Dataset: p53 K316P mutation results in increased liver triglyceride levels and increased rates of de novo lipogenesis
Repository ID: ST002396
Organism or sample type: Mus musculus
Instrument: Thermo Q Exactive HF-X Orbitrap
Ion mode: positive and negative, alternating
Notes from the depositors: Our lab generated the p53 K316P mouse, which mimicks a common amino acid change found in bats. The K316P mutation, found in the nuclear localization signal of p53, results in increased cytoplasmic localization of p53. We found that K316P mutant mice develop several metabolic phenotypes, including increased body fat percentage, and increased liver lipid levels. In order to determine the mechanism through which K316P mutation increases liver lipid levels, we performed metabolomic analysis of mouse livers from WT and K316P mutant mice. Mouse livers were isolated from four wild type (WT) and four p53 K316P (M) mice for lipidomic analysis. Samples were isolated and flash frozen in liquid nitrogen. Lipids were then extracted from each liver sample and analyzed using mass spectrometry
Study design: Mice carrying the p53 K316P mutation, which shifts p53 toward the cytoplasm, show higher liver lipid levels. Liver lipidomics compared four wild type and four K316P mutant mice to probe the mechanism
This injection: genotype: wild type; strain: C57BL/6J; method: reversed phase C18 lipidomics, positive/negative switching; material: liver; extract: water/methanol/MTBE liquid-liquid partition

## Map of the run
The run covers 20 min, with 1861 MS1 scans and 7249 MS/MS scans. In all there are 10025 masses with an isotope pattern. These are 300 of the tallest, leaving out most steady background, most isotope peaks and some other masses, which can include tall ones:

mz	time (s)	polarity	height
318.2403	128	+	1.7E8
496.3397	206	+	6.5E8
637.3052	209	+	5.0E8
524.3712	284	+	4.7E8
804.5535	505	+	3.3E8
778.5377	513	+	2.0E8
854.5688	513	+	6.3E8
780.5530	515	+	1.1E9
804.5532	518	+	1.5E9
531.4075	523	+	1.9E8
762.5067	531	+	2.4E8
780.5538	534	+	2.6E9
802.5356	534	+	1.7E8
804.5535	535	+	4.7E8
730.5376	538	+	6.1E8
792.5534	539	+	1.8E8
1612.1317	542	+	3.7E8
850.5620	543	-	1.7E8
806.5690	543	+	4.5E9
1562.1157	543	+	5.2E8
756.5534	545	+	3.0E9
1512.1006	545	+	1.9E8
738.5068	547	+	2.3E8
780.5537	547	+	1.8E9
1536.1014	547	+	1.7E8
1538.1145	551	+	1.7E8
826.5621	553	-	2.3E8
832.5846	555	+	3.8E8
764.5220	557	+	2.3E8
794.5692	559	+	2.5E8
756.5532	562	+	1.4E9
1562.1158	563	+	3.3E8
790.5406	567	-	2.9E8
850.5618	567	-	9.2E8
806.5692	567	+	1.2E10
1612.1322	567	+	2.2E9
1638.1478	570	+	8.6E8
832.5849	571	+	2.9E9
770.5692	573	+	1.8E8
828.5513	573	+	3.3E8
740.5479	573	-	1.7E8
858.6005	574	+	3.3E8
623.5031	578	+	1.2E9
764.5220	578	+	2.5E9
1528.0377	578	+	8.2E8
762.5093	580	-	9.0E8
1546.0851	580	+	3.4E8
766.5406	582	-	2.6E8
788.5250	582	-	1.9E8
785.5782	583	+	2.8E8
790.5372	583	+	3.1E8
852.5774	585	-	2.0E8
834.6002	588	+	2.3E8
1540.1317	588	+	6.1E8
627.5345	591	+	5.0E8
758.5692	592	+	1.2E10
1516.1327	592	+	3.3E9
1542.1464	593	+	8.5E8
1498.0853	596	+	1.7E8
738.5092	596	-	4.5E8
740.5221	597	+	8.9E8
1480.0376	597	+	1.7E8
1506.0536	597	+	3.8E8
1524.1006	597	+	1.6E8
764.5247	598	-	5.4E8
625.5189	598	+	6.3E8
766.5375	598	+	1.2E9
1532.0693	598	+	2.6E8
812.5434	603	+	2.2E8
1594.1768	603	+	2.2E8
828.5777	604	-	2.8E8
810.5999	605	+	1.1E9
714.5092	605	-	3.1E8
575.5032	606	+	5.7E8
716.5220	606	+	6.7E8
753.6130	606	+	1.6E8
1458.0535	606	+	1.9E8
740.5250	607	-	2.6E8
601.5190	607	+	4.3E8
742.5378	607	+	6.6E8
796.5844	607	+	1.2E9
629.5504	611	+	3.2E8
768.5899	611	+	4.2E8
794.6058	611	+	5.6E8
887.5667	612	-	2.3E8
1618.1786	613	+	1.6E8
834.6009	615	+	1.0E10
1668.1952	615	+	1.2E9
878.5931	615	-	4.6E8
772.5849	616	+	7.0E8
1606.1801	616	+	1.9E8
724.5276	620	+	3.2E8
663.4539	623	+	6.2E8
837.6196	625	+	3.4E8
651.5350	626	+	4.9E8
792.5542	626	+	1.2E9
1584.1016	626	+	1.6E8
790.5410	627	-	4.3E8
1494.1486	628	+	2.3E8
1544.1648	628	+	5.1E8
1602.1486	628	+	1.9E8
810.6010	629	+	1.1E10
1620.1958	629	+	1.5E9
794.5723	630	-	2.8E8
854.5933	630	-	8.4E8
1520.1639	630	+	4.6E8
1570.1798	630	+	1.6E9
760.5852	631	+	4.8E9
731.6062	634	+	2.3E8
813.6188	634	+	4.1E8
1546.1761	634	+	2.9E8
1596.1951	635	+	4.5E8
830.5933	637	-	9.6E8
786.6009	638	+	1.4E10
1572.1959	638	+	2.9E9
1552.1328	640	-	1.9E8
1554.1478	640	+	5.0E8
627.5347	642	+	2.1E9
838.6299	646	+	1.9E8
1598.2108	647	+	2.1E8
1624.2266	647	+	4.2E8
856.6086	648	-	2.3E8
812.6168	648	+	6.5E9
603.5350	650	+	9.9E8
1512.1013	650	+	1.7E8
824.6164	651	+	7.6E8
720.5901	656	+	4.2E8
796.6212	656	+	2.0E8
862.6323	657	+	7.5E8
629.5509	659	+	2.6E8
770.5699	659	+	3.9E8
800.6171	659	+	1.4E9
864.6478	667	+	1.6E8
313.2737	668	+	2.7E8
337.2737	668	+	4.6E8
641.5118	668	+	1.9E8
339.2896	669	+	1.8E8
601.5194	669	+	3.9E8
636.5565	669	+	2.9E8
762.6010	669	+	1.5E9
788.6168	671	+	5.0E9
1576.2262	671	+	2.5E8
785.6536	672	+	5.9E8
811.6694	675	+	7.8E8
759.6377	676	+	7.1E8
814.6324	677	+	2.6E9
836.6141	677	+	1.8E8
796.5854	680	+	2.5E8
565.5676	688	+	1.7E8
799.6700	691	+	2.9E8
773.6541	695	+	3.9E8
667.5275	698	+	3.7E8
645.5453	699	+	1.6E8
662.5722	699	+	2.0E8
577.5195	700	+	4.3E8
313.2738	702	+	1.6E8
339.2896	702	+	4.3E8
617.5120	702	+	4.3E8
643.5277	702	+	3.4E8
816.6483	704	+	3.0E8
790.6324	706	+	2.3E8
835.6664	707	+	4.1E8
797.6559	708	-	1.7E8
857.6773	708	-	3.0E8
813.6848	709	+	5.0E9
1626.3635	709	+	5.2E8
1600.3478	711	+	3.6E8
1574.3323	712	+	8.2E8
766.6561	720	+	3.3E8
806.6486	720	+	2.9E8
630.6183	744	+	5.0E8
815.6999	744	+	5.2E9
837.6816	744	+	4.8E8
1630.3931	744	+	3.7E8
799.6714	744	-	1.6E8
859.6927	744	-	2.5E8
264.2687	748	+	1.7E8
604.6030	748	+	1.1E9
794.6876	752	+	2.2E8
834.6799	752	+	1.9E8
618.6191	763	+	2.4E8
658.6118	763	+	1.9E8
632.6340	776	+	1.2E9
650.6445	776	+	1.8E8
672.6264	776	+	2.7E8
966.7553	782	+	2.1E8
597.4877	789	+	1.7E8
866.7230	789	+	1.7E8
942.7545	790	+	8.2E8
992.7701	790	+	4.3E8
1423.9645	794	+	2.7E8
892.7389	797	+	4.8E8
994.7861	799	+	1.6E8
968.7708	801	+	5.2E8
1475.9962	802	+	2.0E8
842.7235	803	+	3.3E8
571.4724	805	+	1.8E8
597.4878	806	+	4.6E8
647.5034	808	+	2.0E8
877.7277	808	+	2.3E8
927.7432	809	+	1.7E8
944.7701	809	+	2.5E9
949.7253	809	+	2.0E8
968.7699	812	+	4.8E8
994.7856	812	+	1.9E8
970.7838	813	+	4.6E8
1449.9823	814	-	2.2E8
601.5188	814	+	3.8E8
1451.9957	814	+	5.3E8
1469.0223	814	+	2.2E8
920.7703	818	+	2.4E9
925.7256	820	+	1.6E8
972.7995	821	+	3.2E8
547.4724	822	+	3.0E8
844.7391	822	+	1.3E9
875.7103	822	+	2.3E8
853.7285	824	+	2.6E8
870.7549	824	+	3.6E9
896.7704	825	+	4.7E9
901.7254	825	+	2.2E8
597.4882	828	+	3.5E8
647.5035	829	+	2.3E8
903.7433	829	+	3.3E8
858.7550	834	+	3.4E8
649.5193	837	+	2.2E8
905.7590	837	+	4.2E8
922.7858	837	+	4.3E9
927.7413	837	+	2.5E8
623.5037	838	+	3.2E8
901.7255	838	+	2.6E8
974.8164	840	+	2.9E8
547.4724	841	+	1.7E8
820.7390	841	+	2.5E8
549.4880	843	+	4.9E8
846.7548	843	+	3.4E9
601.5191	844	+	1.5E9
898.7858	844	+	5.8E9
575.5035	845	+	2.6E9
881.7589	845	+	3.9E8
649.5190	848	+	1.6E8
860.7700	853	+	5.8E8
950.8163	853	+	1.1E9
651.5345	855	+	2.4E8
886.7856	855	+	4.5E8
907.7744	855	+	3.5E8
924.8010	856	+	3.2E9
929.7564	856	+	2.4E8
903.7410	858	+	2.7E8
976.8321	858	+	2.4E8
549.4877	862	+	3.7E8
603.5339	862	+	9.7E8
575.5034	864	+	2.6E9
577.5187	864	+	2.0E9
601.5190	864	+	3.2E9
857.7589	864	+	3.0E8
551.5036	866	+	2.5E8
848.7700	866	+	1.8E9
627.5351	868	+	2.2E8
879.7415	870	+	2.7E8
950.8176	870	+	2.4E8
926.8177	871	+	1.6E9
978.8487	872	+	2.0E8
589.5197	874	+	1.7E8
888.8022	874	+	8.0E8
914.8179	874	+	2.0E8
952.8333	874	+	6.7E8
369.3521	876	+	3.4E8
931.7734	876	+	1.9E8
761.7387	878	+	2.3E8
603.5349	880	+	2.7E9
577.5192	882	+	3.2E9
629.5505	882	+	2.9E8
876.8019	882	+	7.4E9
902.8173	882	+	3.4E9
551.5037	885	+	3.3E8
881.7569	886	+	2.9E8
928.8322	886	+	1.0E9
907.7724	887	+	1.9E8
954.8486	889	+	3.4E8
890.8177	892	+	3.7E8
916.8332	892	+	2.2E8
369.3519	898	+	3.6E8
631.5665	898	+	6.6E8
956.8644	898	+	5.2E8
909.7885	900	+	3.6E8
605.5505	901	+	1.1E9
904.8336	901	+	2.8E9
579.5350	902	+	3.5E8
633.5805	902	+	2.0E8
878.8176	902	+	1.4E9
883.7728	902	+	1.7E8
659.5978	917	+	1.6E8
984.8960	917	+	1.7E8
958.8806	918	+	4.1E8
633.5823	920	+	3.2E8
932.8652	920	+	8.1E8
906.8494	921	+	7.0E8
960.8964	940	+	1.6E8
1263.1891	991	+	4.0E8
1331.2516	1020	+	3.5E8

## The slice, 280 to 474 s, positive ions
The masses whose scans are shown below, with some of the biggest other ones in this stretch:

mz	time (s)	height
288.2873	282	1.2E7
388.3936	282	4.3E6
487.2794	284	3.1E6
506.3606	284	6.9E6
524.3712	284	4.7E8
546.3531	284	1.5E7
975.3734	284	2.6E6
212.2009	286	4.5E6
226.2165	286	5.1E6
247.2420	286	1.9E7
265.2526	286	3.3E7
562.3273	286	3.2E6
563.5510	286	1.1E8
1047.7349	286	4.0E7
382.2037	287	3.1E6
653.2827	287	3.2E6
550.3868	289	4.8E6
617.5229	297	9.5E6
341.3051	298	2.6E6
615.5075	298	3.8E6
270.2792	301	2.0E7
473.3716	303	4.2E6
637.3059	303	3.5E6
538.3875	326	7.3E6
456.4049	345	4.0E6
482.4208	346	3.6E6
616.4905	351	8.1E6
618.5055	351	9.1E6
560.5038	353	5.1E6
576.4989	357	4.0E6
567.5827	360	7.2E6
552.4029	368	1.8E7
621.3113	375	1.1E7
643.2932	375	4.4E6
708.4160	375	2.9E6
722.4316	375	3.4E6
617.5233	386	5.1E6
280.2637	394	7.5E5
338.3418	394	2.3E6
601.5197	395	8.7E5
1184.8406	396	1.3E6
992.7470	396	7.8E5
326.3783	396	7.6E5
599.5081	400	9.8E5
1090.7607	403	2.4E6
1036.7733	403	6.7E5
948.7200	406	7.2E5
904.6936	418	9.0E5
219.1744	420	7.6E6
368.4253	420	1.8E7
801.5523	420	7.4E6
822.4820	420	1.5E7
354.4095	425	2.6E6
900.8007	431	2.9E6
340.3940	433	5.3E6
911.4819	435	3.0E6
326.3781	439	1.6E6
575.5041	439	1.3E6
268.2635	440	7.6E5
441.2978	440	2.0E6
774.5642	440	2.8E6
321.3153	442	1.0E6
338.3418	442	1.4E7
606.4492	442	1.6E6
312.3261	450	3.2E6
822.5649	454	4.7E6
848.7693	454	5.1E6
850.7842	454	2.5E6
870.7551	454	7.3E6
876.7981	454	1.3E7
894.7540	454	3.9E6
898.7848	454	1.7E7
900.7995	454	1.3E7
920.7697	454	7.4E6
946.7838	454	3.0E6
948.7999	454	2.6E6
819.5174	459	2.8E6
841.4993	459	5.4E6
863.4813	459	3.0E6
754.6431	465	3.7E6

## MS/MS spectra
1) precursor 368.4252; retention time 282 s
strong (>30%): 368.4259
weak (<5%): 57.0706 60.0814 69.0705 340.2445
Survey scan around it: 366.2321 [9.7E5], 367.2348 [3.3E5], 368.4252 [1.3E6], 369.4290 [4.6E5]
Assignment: Ion formula C25H54N+; adduct and structure open. Confidence 0.92. Likely class: Organonitrogen compounds.
Peak assignments:
- 57.0706 = C4H9+
- 60.0814 = C3H10N+
- 69.0705 = C5H9+
- 368.4259 = precursor

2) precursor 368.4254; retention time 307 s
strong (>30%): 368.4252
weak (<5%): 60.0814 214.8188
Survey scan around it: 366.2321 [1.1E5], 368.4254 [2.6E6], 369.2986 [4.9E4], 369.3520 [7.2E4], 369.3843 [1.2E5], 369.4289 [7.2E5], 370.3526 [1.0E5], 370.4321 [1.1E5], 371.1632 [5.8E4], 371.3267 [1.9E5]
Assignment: Ion formula probably C25H54N+. This scan alone may not settle the call.

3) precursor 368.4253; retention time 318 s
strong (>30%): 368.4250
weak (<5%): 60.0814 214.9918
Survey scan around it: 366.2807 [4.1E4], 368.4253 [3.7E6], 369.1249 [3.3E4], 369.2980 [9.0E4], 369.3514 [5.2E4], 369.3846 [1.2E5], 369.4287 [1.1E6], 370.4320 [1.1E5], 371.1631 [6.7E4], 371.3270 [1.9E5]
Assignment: Ion formula probably C25H54N+.

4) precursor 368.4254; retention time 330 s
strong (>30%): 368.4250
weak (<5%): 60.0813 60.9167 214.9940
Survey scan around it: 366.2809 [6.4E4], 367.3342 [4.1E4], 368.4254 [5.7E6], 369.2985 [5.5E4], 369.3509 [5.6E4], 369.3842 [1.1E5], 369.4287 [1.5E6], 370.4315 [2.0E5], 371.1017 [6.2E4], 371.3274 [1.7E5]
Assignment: Ion formula probably C25H54N+. This scan alone may not settle the call.

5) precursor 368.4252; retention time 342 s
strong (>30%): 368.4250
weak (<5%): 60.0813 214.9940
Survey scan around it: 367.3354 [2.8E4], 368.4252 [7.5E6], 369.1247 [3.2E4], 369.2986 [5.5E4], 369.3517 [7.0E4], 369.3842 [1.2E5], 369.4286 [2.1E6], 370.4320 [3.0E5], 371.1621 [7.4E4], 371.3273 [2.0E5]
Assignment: Ion formula probably C25H54N+.

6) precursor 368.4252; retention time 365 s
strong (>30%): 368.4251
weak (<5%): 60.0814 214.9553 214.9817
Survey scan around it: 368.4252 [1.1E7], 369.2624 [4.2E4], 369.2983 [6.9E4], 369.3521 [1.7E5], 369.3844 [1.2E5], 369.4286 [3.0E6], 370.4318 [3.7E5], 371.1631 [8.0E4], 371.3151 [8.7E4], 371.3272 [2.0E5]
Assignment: Ion formula probably C25H54N+.

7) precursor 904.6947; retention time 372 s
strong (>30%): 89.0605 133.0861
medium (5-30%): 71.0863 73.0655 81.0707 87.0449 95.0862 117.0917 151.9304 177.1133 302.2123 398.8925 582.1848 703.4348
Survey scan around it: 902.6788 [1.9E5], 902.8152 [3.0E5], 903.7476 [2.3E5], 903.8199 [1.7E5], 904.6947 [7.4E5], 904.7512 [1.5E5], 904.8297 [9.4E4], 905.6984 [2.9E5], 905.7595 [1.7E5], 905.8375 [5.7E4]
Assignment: [M+NH4]+ of C46H94O15; a weak lead is CCCCCCCCCCCCCCCCCCOCCOCCOCCOCCOCCOCCOCCOCCOCCOCCOCCOCCOCCOCCO or something close to it. Confidence 0.58.
Peak assignments:
- 71.0863 = C5H11+
- 73.0655 = C4H9O+
- 81.0707 = C6H9+
- 87.0449 = C4H7O2+
- 89.0605 = C4H9O2+
- 95.0862 = C7H11+
- 117.0917 = C6H13O2+
- 133.0861 = C6H13O3+
- 177.1133 = C8H17O4+
- 302.2123 = C19H28NO2+

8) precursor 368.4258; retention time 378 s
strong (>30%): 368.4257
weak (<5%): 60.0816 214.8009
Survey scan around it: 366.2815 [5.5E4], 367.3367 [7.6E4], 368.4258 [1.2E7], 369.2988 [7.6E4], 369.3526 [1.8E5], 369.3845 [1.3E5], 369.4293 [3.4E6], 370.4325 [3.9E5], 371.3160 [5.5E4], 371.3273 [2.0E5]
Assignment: Ion formula probably C25H54N+.

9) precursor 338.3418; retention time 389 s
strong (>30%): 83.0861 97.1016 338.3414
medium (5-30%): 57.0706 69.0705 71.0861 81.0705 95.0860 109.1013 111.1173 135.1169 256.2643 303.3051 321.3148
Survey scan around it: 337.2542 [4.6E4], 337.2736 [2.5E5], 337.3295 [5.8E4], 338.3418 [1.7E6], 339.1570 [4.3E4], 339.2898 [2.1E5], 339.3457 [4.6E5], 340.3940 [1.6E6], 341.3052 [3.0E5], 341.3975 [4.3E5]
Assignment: C22H44NO+; most likely C22H43NO as [M+H]+. No structure assigned. Confidence 0.95.
Peak assignments:
- 57.0706 = C4H9+
- 69.0705 = C5H9+
- 71.0861 = C5H11+
- 81.0705 = C6H9+
- 83.0861 = C6H11+
- 95.0860 = C7H11+
- 97.1016 = C7H13+
- 109.1013 = C8H13+
- 111.1173 = C8H15+
- 135.1169 = C10H15+
- 256.2643 = C16H34NO+ loss of C6H10
- 303.3051 = C22H39+ loss of H2O + NH3
- 321.3148 = C22H41O+ loss of NH3
- 338.3414 = precursor

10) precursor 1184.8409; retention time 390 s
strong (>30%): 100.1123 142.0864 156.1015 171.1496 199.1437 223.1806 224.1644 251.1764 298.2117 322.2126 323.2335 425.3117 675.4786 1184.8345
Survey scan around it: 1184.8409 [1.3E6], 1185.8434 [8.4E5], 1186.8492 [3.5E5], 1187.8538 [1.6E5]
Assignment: [M+H]+ of C62H109N11O11; a weak lead is CC=CCC(C)C=C1C(=O)NC(CC)C(=O)N(C)CC(=O)N(C)C(CC(C)C)C(=O)NC(C(C)C)C(=O)N(C)C(CC(C)C)C(=O)NC(C)C(=O)NC(C)C(=O)N(C)C(CC(C)C)C(=O)N(C)C(CC(C)C)C(=O)N(C)C(C(C)C)C(=O)N1C or something close to it. Confidence 0.52.
Candidates, with the chance of each:
- CC=CCC(C)C=C1C(=O)NC(CC)C(=O)N(C)CC(=O)N(C)C(CC(C)C)C(=O)NC(C(C)C)C(=O)N(C)C(CC(C)C)C(=O)NC(C)C(=O)NC(C)C(=O)N(C)C(CC(C)C)C(=O)N(C)C(CC(C)C)C(=O)N(C)C(C(C)C)C(=O)N1C as [M+H]+ (21%)
- CC=CCC(C)C1CC(C)C2C(=O)N(C)C1C(=O)NC(CC)C(=O)N(C)CC(=O)N(C)C(CC(C)C)C(=O)NC(C(C)C)C(=O)N(C)C(CC(C)C)C(=O)NC(C)C(=O)NC(C)C(=O)N(C)C(CC(C)C)C(=O)N(C)C(CC(C)C)C(=O)N2C as [M+H]+ (5%)
- Isocyclosporin A, CC=CCC(C)C1OC(=O)C(C(C)C)N(C)C(=O)C(CC(C)C)N(C)C(=O)C(CC(C)C)N(C)C(=O)C(C)NC(=O)C(C)NC(=O)C(CC(C)C)N(C)C(=O)C(C(C)C)NC(=O)C(CC(C)C)N(C)C(=O)CN(C)C(=O)C(CC)NC(=O)C1NC as [M+H-H2O]+ (3%)
- something else (71%)
Peak assignments:
- 100.1123 = C6H14N+
- 142.0864 = C7H12NO2+
- 171.1496 = C9H19N2O+
- 223.1806 = C13H23N2O+
- 224.1644 = C13H22NO2+
- 251.1764 = C14H23N2O2+
- 298.2117 = C11H24N9O+
- 322.2126 = C17H28N3O3+
- 323.2335 = C18H31N2O3+
- 1184.8345 = precursor

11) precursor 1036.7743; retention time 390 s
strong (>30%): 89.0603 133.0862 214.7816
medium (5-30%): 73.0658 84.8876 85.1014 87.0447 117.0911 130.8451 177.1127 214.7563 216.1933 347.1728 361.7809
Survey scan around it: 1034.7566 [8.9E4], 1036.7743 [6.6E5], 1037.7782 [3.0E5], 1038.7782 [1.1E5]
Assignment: C52H110NO18+; most likely C52H106O18 as [M+NH4]+. No structure assigned. Confidence 0.77.
Candidates for C52H106O18 [M+NH4]+, with the chance of each:
- CCCCCCCCCCCCCCCCCCOCCOCCOCCOCCOCCOCCOCCOCCOCCOCCOCCOCCOCCOCCOCCOCCOCCO (48%)
- something else (52%)
Peak assignments:
- 73.0658 = C4H9O+
- 85.1014 = C6H13+
- 87.0447 = C4H7O2+
- 89.0603 = C4H9O2+
- 117.0911 = C6H13O2+
- 133.0862 = C6H13O3+
- 177.1127 = C8H17O4+
- 347.1728 = C16H27O8+

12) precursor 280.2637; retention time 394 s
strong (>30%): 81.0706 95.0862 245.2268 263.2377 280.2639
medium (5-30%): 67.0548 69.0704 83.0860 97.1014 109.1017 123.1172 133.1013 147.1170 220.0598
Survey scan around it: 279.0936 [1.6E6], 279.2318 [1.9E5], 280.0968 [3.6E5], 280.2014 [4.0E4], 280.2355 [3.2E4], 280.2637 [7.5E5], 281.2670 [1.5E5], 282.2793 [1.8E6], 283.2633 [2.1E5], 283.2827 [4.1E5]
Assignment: Ion formula C18H34NO+; adduct and structure open. Confidence 1.00.
Peak assignments:
- 67.0548 = C5H7+
- 69.0704 = C5H9+
- 81.0706 = C6H9+
- 83.0860 = C6H11+
- 95.0862 = C7H11+
- 97.1014 = C7H13+
- 109.1017 = C8H13+
- 123.1172 = C9H15+
- 133.1013 = C10H13+
- 147.1170 = C11H15+
- 245.2268 = C18H29+ loss of H2O + NH3
- 263.2377 = C18H31O+ loss of NH3
- 280.2639 = precursor

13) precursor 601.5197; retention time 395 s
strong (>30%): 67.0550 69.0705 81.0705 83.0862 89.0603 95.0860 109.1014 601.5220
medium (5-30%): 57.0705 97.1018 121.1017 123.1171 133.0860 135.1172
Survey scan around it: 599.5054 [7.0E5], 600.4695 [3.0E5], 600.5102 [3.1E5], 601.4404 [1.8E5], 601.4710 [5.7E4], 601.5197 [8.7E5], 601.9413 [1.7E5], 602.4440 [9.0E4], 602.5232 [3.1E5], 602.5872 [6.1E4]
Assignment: C39H69O4+; most likely C39H70O5 as [M+H-H2O]+. No structure assigned. Confidence 0.88.
Peak assignments:
- 57.0705 = C4H9+
- 67.0550 = C5H7+
- 69.0705 = C5H9+
- 81.0705 = C6H9+
- 83.0862 = C6H11+
- 95.0860 = C7H11+
- 97.1018 = C7H13+
- 109.1014 = C8H13+
- 121.1017 = C9H13+
- 123.1171 = C9H15+
- 135.1172 = C10H15+
- 601.5220 = precursor

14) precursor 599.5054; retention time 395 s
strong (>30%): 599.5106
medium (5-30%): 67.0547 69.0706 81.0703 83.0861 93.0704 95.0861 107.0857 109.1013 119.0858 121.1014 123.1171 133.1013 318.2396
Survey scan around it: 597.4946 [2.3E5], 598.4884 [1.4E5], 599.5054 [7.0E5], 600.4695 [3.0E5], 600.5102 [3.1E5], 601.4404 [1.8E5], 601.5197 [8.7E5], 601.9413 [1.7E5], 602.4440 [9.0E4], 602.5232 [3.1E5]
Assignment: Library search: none. No formula scored well. By mass alone: 133.1013 C10H13+, 123.1171 C9H15+, 121.1014 C9H13+, 119.0858 C9H11+, 109.1013 C8H13+, 107.0857 C8H11+, 95.0861 C7H11+, 93.0704 C7H9+, 83.0861 C6H11+, 81.0703 C6H9+, 69.0706 C5H9+, 67.0547 C5H7+.

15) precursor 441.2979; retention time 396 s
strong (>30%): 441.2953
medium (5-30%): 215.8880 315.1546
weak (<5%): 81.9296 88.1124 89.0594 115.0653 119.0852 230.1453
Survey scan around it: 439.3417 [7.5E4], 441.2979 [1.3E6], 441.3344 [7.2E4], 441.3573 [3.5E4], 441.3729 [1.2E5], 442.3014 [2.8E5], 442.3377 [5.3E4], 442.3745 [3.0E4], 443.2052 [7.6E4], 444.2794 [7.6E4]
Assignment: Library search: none. No formula scored well. By mass alone: 89.0594 C4H9O2+, 88.1124 C5H14N+.

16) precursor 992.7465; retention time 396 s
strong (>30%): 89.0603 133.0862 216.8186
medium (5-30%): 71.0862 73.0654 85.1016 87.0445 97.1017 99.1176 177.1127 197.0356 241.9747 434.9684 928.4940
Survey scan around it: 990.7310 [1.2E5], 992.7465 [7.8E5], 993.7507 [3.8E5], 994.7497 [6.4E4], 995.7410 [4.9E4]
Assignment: C50H106NO17+; most likely C50H102O17 as [M+NH4]+. No structure assigned. Confidence 0.77.
Candidates for C50H102O17 [M+NH4]+, with the chance of each:
- CCCCCCCCCCCCCCCCCCOCCOCCOCCOCCOCCOCCOCCOCCOCCOCCOCCOCCOCCOCCOCCOCCO (50%)
- CC(C)CCCCCCCCCCCCCCCOCCOCCOCCOCCOCCOCCOCCOCCOCCOCCOCCOCCOCCOCCOCCOCCO (8%)
- something else (42%)
Peak assignments:
- 71.0862 = C5H11+
- 73.0654 = C4H9O+
- 85.1016 = C6H13+
- 87.0445 = C4H7O2+
- 89.0603 = C4H9O2+
- 97.1017 = C7H13+
- 99.1176 = C7H15+
- 133.0862 = C6H13O3+
- 177.1127 = C8H17O4+

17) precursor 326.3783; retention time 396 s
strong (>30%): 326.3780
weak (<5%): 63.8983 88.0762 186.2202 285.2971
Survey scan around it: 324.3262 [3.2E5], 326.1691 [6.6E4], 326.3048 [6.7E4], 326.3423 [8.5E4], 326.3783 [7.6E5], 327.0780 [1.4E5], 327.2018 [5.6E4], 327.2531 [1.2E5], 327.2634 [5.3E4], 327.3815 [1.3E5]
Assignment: Ion formula probably C22H48N+.

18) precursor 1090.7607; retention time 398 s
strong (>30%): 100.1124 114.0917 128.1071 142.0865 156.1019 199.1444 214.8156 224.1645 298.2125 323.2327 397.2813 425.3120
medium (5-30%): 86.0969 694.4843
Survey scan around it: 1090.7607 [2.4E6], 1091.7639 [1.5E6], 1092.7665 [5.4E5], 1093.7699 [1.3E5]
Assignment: C55H100N11O11+; most likely C55H99N11O11 as [M+H]+. No structure assigned. Confidence 0.78.
Candidates for C55H99N11O11 [M+H]+, with the chance of each:
- CCC1NC(=O)CN(C)C(=O)C(C(C)C)N(C)C(=O)C(CC(C)C)N(C)C(=O)C(CC(C)C)N(C)C(=O)C(C)NC(=O)C(C)NC(=O)C(CC(C)C)N(C)C(=O)C(C(C)C)NC(=O)C(CC(C)C)N(C)C(=O)CN(C)C1=O (17%)
- something else (83%)
Peak assignments:
- 86.0969 = C5H12N+
- 100.1124 = C6H14N+
- 114.0917 = C6H12NO+
- 128.1071 = C7H14NO+
- 142.0865 = C7H12NO2+
- 156.1019 = C8H14NO2+
- 199.1444 = C10H19N2O2+
- 224.1645 = C13H22NO2+
- 298.2125 = C15H28N3O3+

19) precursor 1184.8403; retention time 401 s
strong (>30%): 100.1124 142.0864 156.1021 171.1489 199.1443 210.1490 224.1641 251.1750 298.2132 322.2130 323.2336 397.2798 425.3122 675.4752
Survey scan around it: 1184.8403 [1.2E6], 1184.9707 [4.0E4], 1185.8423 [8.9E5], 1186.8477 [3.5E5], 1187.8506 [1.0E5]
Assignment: [M+H]+ of C62H109N11O11; a weak lead is CC=CCC(C)C=C1C(=O)NC(CC)C(=O)N(C)CC(=O)N(C)C(CC(C)C)C(=O)NC(C(C)C)C(=O)N(C)C(CC(C)C)C(=O)NC(C)C(=O)NC(C)C(=O)N(C)C(CC(C)C)C(=O)N(C)C(CC(C)C)C(=O)N(C)C(C(C)C)C(=O)N1C or something close to it. Confidence 0.52.
Candidates, with the chance of each:
- CC=CCC(C)C=C1C(=O)NC(CC)C(=O)N(C)CC(=O)N(C)C(CC(C)C)C(=O)NC(C(C)C)C(=O)N(C)C(CC(C)C)C(=O)NC(C)C(=O)NC(C)C(=O)N(C)C(CC(C)C)C(=O)N(C)C(CC(C)C)C(=O)N(C)C(C(C)C)C(=O)N1C as [M+H]+ (21%)
- CC=CCC(C)C1CC(C)C2C(=O)N(C)C1C(=O)NC(CC)C(=O)N(C)CC(=O)N(C)C(CC(C)C)C(=O)NC(C(C)C)C(=O)N(C)C(CC(C)C)C(=O)NC(C)C(=O)NC(C)C(=O)N(C)C(CC(C)C)C(=O)N(C)C(CC(C)C)C(=O)N2C as [M+H]+ (5%)
- Isocyclosporin A, CC=CCC(C)C1OC(=O)C(C(C)C)N(C)C(=O)C(CC(C)C)N(C)C(=O)C(CC(C)C)N(C)C(=O)C(C)NC(=O)C(C)NC(=O)C(CC(C)C)N(C)C(=O)C(C(C)C)NC(=O)C(CC(C)C)N(C)C(=O)CN(C)C(=O)C(CC)NC(=O)C1NC as [M+H-H2O]+ (3%)
- something else (71%)
Peak assignments:
- 100.1124 = C6H14N+
- 142.0864 = C7H12NO2+
- 156.1021 = C8H14NO2+
- 171.1489 = C9H19N2O+
- 199.1443 = C10H19N2O2+
- 210.1490 = C12H20NO2+
- 224.1641 = C11H20N4O+•
- 251.1750 = C12H21N5O+•
- 298.2132 = C15H28N3O3+
- 322.2130 = C17H28N3O3+
- 323.2336 = C18H31N2O3+

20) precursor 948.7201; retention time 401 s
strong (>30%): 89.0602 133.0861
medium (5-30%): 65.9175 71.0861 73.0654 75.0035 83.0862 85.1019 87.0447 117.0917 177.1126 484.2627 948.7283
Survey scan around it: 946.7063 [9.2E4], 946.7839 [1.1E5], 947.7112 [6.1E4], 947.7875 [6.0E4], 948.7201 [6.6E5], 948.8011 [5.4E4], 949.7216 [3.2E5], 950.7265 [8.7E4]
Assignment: C48H102NO16+; most likely C48H98O16 as [M+NH4]+. No structure assigned. Confidence 0.86.
Candidates for C48H98O16 [M+NH4]+, with the chance of each:
- CCCCCCCCCCCCCCCCCCOCCOCCOCCOCCOCCOCCOCCOCCOCCOCCOCCOCCOCCOCCOCCO (48%)
- something else (52%)
Peak assignments:
- 71.0861 = C5H11+
- 73.0654 = C4H9O+
- 83.0862 = C6H11+
- 85.1019 = C6H13+
- 87.0447 = C4H7O2+
- 89.0602 = C4H9O2+
- 117.0917 = C6H13O2+
- 133.0861 = C6H13O3+
- 177.1126 = C8H17O4+
- 948.7283 = precursor

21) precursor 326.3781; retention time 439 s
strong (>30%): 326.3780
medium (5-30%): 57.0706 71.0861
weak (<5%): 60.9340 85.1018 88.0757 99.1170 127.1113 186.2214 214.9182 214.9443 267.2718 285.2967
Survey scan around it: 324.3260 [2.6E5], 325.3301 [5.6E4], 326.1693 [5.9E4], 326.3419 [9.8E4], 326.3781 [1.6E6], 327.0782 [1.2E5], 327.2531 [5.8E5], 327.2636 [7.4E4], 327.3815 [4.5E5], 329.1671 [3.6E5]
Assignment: Ion formula C22H48N+; adduct and structure open. Confidence 0.95.
Peak assignments:
- 57.0706 = C4H9+
- 71.0861 = C5H11+
- 85.1018 = C6H13+
- 99.1170 = C7H15+
- 186.2214 = C12H28N+
- 326.3780 = precursor

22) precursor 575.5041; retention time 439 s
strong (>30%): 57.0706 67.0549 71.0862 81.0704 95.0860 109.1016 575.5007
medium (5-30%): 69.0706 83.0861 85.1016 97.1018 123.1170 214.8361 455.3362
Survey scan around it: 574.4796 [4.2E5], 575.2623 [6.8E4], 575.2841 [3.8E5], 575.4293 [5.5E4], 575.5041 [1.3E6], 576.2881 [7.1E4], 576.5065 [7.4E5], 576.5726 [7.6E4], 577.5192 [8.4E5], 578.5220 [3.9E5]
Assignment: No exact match. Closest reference: DG 34:1 ([M+H-H2O]+ 577.5190), shifted by -2.0157 (-H2). Ion formula C37H67O4+. The formula is firmer than the structure.
Peak assignments:
- 57.0706 = C4H9+
- 67.0549 = C5H7+
- 69.0706 = C5H9+
- 71.0862 = C5H11+
- 81.0704 = C6H9+
- 83.0861 = C6H11+
- 85.1016 = C6H13+
- 95.0860 = C7H11+
- 97.1018 = C7H13+
- 109.1016 = C8H13+
- 123.1170 = C9H15+
- 575.5007 = precursor

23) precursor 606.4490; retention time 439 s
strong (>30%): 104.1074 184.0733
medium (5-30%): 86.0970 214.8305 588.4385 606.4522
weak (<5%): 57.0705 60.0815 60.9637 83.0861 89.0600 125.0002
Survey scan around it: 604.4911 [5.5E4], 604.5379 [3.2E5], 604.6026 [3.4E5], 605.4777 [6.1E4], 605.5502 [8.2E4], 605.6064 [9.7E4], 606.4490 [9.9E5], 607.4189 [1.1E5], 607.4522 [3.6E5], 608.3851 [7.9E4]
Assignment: Fragments are those of a lysophosphatidylcholine. Mass fits LPC 24:1, C32H64NO7P, as [M+H]+.
Peak assignments:
- 60.0815 = C3H10N+
- 86.0970 = C5H12N+
- 104.1074 = C5H14NO+
- 184.0733 = C5H15NO4P+
- 588.4385 = C32H63NO6P+ loss of H2O
- 606.4522 = precursor

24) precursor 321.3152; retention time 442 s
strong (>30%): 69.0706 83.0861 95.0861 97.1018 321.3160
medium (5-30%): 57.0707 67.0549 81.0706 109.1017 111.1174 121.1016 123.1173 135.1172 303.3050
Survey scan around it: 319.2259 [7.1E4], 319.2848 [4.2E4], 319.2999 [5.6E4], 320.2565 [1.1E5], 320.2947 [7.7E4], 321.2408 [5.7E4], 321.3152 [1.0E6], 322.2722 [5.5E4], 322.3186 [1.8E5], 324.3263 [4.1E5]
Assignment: Ion formula C22H41O+; adduct and structure open. Confidence 1.00.
Peak assignments:
- 57.0707 = C4H9+
- 67.0549 = C5H7+
- 69.0706 = C5H9+
- 81.0706 = C6H9+
- 83.0861 = C6H11+
- 95.0861 = C7H11+
- 97.1018 = C7H13+
- 109.1017 = C8H13+
- 111.1174 = C8H15+
- 121.1016 = C9H13+
- 123.1173 = C9H15+
- 135.1172 = C10H15+
- 303.3050 = C22H39+ loss of H2O
- 321.3160 = precursor

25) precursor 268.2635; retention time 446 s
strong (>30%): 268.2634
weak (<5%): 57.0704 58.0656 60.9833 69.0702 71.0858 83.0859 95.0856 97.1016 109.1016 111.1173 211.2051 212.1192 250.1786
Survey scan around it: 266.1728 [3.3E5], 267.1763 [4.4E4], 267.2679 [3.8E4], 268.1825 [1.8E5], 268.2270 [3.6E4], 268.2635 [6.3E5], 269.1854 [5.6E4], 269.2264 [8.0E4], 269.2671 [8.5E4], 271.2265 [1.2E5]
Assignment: Ion formula C17H34NO+; adduct and structure open. Confidence 1.00.
Peak assignments:
- 57.0704 = C4H9+
- 58.0656 = C3H8N+
- 69.0702 = C5H9+
- 71.0858 = C5H11+
- 83.0859 = C6H11+
- 95.0856 = C7H11+
- 97.1016 = C7H13+
- 109.1016 = C8H13+
- 111.1173 = C8H15+
- 268.2634 = precursor

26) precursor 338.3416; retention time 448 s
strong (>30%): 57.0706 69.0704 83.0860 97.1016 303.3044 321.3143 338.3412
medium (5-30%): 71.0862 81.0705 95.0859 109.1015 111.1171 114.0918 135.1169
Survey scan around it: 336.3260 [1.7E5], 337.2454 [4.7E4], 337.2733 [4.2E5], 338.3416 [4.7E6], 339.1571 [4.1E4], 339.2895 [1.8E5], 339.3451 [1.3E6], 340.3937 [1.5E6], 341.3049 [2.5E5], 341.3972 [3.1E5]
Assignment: C22H44NO+; most likely C22H43NO as [M+H]+. No structure assigned. Confidence 0.95.
Peak assignments:
- 57.0706 = C4H9+
- 69.0704 = C5H9+
- 71.0862 = C5H11+
- 81.0705 = C6H9+
- 83.0860 = C6H11+
- 95.0859 = C7H11+
- 97.1016 = C7H13+
- 109.1015 = C8H13+
- 111.1171 = C8H15+
- 114.0918 = C6H12NO+
- 135.1169 = C10H15+
- 303.3044 = C22H39+ loss of H2O + NH3
- 338.3412 = precursor

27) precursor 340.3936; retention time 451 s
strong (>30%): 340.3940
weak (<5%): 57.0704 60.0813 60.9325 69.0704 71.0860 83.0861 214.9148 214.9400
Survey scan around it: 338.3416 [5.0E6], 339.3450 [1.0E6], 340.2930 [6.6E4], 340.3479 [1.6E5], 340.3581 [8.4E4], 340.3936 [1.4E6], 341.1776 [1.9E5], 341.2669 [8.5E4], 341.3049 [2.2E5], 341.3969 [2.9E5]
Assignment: Ion formula probably C23H50N+. This scan alone may not settle the call. Confidence 0.69.
Peak assignments:
- 57.0704 = C4H9+
- 60.0813 = C3H10N+
- 69.0704 = C5H9+
- 71.0860 = C5H11+
- 83.0861 = C6H11+
- 340.3940 = precursor

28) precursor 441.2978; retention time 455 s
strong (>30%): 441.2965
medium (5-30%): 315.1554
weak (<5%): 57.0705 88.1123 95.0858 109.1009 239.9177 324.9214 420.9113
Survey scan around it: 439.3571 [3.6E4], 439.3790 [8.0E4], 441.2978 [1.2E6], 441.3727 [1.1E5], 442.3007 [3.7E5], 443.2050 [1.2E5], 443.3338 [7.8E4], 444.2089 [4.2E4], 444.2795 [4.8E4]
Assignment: C26H42NaO4+; most likely C26H42O4 as [M+Na]+. No structure assigned.

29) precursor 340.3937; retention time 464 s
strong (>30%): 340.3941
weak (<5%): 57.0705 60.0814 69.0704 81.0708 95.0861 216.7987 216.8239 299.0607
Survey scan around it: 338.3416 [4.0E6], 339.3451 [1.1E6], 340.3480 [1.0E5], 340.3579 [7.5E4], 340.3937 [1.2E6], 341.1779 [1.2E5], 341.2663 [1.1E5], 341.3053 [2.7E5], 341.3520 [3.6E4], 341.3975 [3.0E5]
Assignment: Ion formula C23H50N+; adduct and structure open. This scan alone may not settle the call.

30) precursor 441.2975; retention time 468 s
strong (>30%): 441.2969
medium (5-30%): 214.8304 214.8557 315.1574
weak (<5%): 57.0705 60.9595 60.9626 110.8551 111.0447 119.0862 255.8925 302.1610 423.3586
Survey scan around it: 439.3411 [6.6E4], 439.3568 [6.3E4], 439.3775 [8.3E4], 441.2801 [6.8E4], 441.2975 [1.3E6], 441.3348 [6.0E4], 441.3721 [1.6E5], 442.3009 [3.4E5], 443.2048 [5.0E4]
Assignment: Ion formula C26H42NaO4+; adduct and structure open. This scan alone may not settle the call.

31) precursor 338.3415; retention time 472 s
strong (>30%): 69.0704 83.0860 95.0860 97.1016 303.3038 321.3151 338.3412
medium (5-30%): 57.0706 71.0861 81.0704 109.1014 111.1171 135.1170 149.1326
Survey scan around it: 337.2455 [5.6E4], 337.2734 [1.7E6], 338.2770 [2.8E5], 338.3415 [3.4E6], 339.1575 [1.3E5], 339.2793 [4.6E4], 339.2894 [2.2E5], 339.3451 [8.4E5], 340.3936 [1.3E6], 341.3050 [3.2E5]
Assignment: Lipid FA 22:1 amide (C22H43NO, [M+H]+), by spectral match. Double-bond position and branching are not determined.
Peak assignments:
- 57.0706 = C4H9+
- 69.0704 = C5H9+
- 71.0861 = C5H11+
- 81.0704 = C6H9+
- 83.0860 = C6H11+
- 95.0860 = C7H11+
- 97.1016 = C7H13+
- 109.1014 = C8H13+
- 111.1171 = C8H15+
- 135.1170 = C10H15+
- 149.1326 = C11H17+
- 321.3151 = C22H41O+ loss of NH3
- 338.3412 = precursor

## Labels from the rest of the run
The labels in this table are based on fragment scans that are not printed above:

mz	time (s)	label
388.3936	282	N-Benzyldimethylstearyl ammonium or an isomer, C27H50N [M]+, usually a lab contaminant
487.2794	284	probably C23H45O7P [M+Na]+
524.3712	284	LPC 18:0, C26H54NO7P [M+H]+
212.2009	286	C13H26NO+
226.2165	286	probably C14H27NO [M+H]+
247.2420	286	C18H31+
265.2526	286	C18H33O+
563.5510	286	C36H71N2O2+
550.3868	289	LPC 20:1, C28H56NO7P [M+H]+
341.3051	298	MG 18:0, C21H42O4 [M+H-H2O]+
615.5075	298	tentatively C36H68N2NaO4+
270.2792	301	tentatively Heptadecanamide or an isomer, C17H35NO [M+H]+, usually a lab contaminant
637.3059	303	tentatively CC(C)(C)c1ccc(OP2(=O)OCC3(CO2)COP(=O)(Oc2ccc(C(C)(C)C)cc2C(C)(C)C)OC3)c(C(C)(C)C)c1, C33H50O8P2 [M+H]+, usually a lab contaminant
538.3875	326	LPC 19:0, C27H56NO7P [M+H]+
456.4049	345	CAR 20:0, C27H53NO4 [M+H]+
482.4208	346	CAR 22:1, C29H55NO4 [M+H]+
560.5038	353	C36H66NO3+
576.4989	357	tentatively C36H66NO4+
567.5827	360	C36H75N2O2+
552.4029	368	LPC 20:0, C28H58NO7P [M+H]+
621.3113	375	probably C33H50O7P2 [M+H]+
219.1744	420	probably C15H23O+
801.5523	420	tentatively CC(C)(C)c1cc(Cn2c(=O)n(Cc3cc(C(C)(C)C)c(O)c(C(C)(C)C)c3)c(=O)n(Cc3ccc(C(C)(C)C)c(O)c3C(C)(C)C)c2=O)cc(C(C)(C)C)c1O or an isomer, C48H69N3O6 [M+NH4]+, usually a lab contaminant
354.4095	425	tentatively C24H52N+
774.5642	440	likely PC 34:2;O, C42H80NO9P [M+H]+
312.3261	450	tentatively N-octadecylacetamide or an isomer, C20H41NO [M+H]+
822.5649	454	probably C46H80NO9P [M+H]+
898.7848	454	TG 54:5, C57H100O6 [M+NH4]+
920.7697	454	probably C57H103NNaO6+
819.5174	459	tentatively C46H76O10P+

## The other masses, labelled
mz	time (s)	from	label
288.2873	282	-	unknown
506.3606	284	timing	probably [M+H-H2O]+ of the molecule that gives 524.3712 (LPC 18:0)
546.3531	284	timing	probably [M+Na]+ of the molecule that gives 524.3712 (LPC 18:0)
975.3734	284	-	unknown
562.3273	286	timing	probably [M+K]+ of the molecule that gives 524.3712 (LPC 18:0)
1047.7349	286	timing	probably [2M+H]+ of the molecule that gives 524.3712 (LPC 18:0)
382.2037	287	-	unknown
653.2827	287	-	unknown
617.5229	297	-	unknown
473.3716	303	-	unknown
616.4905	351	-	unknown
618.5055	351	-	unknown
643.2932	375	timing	probably [M+Na]+ of the molecule that gives 621.3113 (C33H50O7P2)
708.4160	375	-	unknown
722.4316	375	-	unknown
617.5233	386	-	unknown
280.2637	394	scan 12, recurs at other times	C18H34NO+ (perhaps background, or a peak's tail)
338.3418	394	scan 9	probably C22H43NO [M+H]+
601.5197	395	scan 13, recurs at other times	probably C39H70O5 [M+H-H2O]+ (perhaps background, or a peak's tail)
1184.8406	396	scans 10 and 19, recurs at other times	tentatively CC=CCC(C)C=C1C(=O)NC(CC)C(=O)N(C)CC(=O)N(C)C(CC(C)C)C(=O)NC(C(C)C)C(=O)N(C)C(CC(C)C)C(=O)NC(C)C(=O)NC(C)C(=O)N(C)C(CC(C)C)C(=O)N(C)C(CC(C)C)C(=O)N(C)C(C(C)C)C(=O)N1C or an isomer, C62H109N11O11 [M+H]+ (perhaps background, or a peak's tail)
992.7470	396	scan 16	probably C50H102O17 [M+NH4]+
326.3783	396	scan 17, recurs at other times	tentatively C22H48N+ (perhaps background, or a peak's tail)
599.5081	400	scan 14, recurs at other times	unknown (perhaps background, or a peak's tail)
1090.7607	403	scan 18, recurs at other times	probably C55H99N11O11 [M+H]+ (perhaps background, or a peak's tail)
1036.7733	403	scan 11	probably C52H106O18 [M+NH4]+
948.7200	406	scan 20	probably C48H98O16 [M+NH4]+
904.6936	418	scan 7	tentatively CCCCCCCCCCCCCCCCCCOCCOCCOCCOCCOCCOCCOCCOCCOCCOCCOCCOCCOCCOCCO or an isomer, C46H94O15 [M+NH4]+, usually a lab contaminant
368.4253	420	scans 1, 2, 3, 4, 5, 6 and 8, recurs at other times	C25H54N+ (perhaps background, or a peak's tail)
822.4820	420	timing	probably [M+K]+ of the molecule that gives 801.5523 (C48H69N3O6), usually a lab contaminant
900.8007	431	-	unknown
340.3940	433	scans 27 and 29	tentatively C23H50N+
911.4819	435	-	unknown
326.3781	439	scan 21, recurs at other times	C22H48N+ (perhaps background, or a peak's tail)
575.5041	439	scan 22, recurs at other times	C37H67O4+ (perhaps background, or a peak's tail)
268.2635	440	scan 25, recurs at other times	C17H34NO+ (perhaps background, or a peak's tail)
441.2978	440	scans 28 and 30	probably C26H42O4 [M+Na]+
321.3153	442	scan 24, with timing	probably [M+H-NH3]+ of the molecule that gives 338.3418 (putatively FA 22:1 amide), usually a lab contaminant
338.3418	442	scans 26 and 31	putatively FA 22:1 amide, C22H43NO [M+H]+, usually a lab contaminant
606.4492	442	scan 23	LPC 24:1, C32H64NO7P [M+H]+
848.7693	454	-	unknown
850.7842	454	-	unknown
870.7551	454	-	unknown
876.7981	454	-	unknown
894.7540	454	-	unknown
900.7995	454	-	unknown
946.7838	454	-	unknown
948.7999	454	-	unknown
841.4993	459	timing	probably [M+Na]+ of the molecule that gives 819.5174 (tentatively C46H75O10P)
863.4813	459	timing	probably [M+2Na-H]+ of the molecule that gives 819.5174 (tentatively C46H75O10P)
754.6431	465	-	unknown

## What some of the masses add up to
- At 284 s, 5 masses probably come from one molecule, LPC 18:0 (C26H54NO7P): 524.3712 [M+H]+, 546.3531 [M+Na]+, 562.3273 [M+K]+, 506.3606 [M+H-H2O]+ and 1047.7349 [2M+H]+.
- At 375 s, 2 masses probably come from one molecule, C33H50O7P2: 621.3113 [M+H]+ and 643.2932 [M+Na]+.
- At 420 s, 2 masses probably come from one molecule, tentatively CC(C)(C)c1cc(Cn2c(=O)n(Cc3cc(C(C)(C)C)c(O)c(C(C)(C)C)c3)c(=O)n(Cc3ccc(C(C)(C)C)c(O)c3C(C)(C)C)c2=O)cc(C(C)(C)C)c1O or an isomer (C48H69N3O6), usually a lab contaminant: 801.5523 [M+NH4]+ and 822.4820 [M+K]+.
- At 442 s, 2 masses probably come from one molecule, putatively FA 22:1 amide (C22H43NO), usually a lab contaminant: 338.3418 [M+H]+ and 321.3153 [M+H-NH3]+.
- At 459 s, 3 masses probably come from one molecule, C46H75O10P: 819.5174 [M+H]+, 841.4993 [M+Na]+ and 863.4813 [M+2Na-H]+.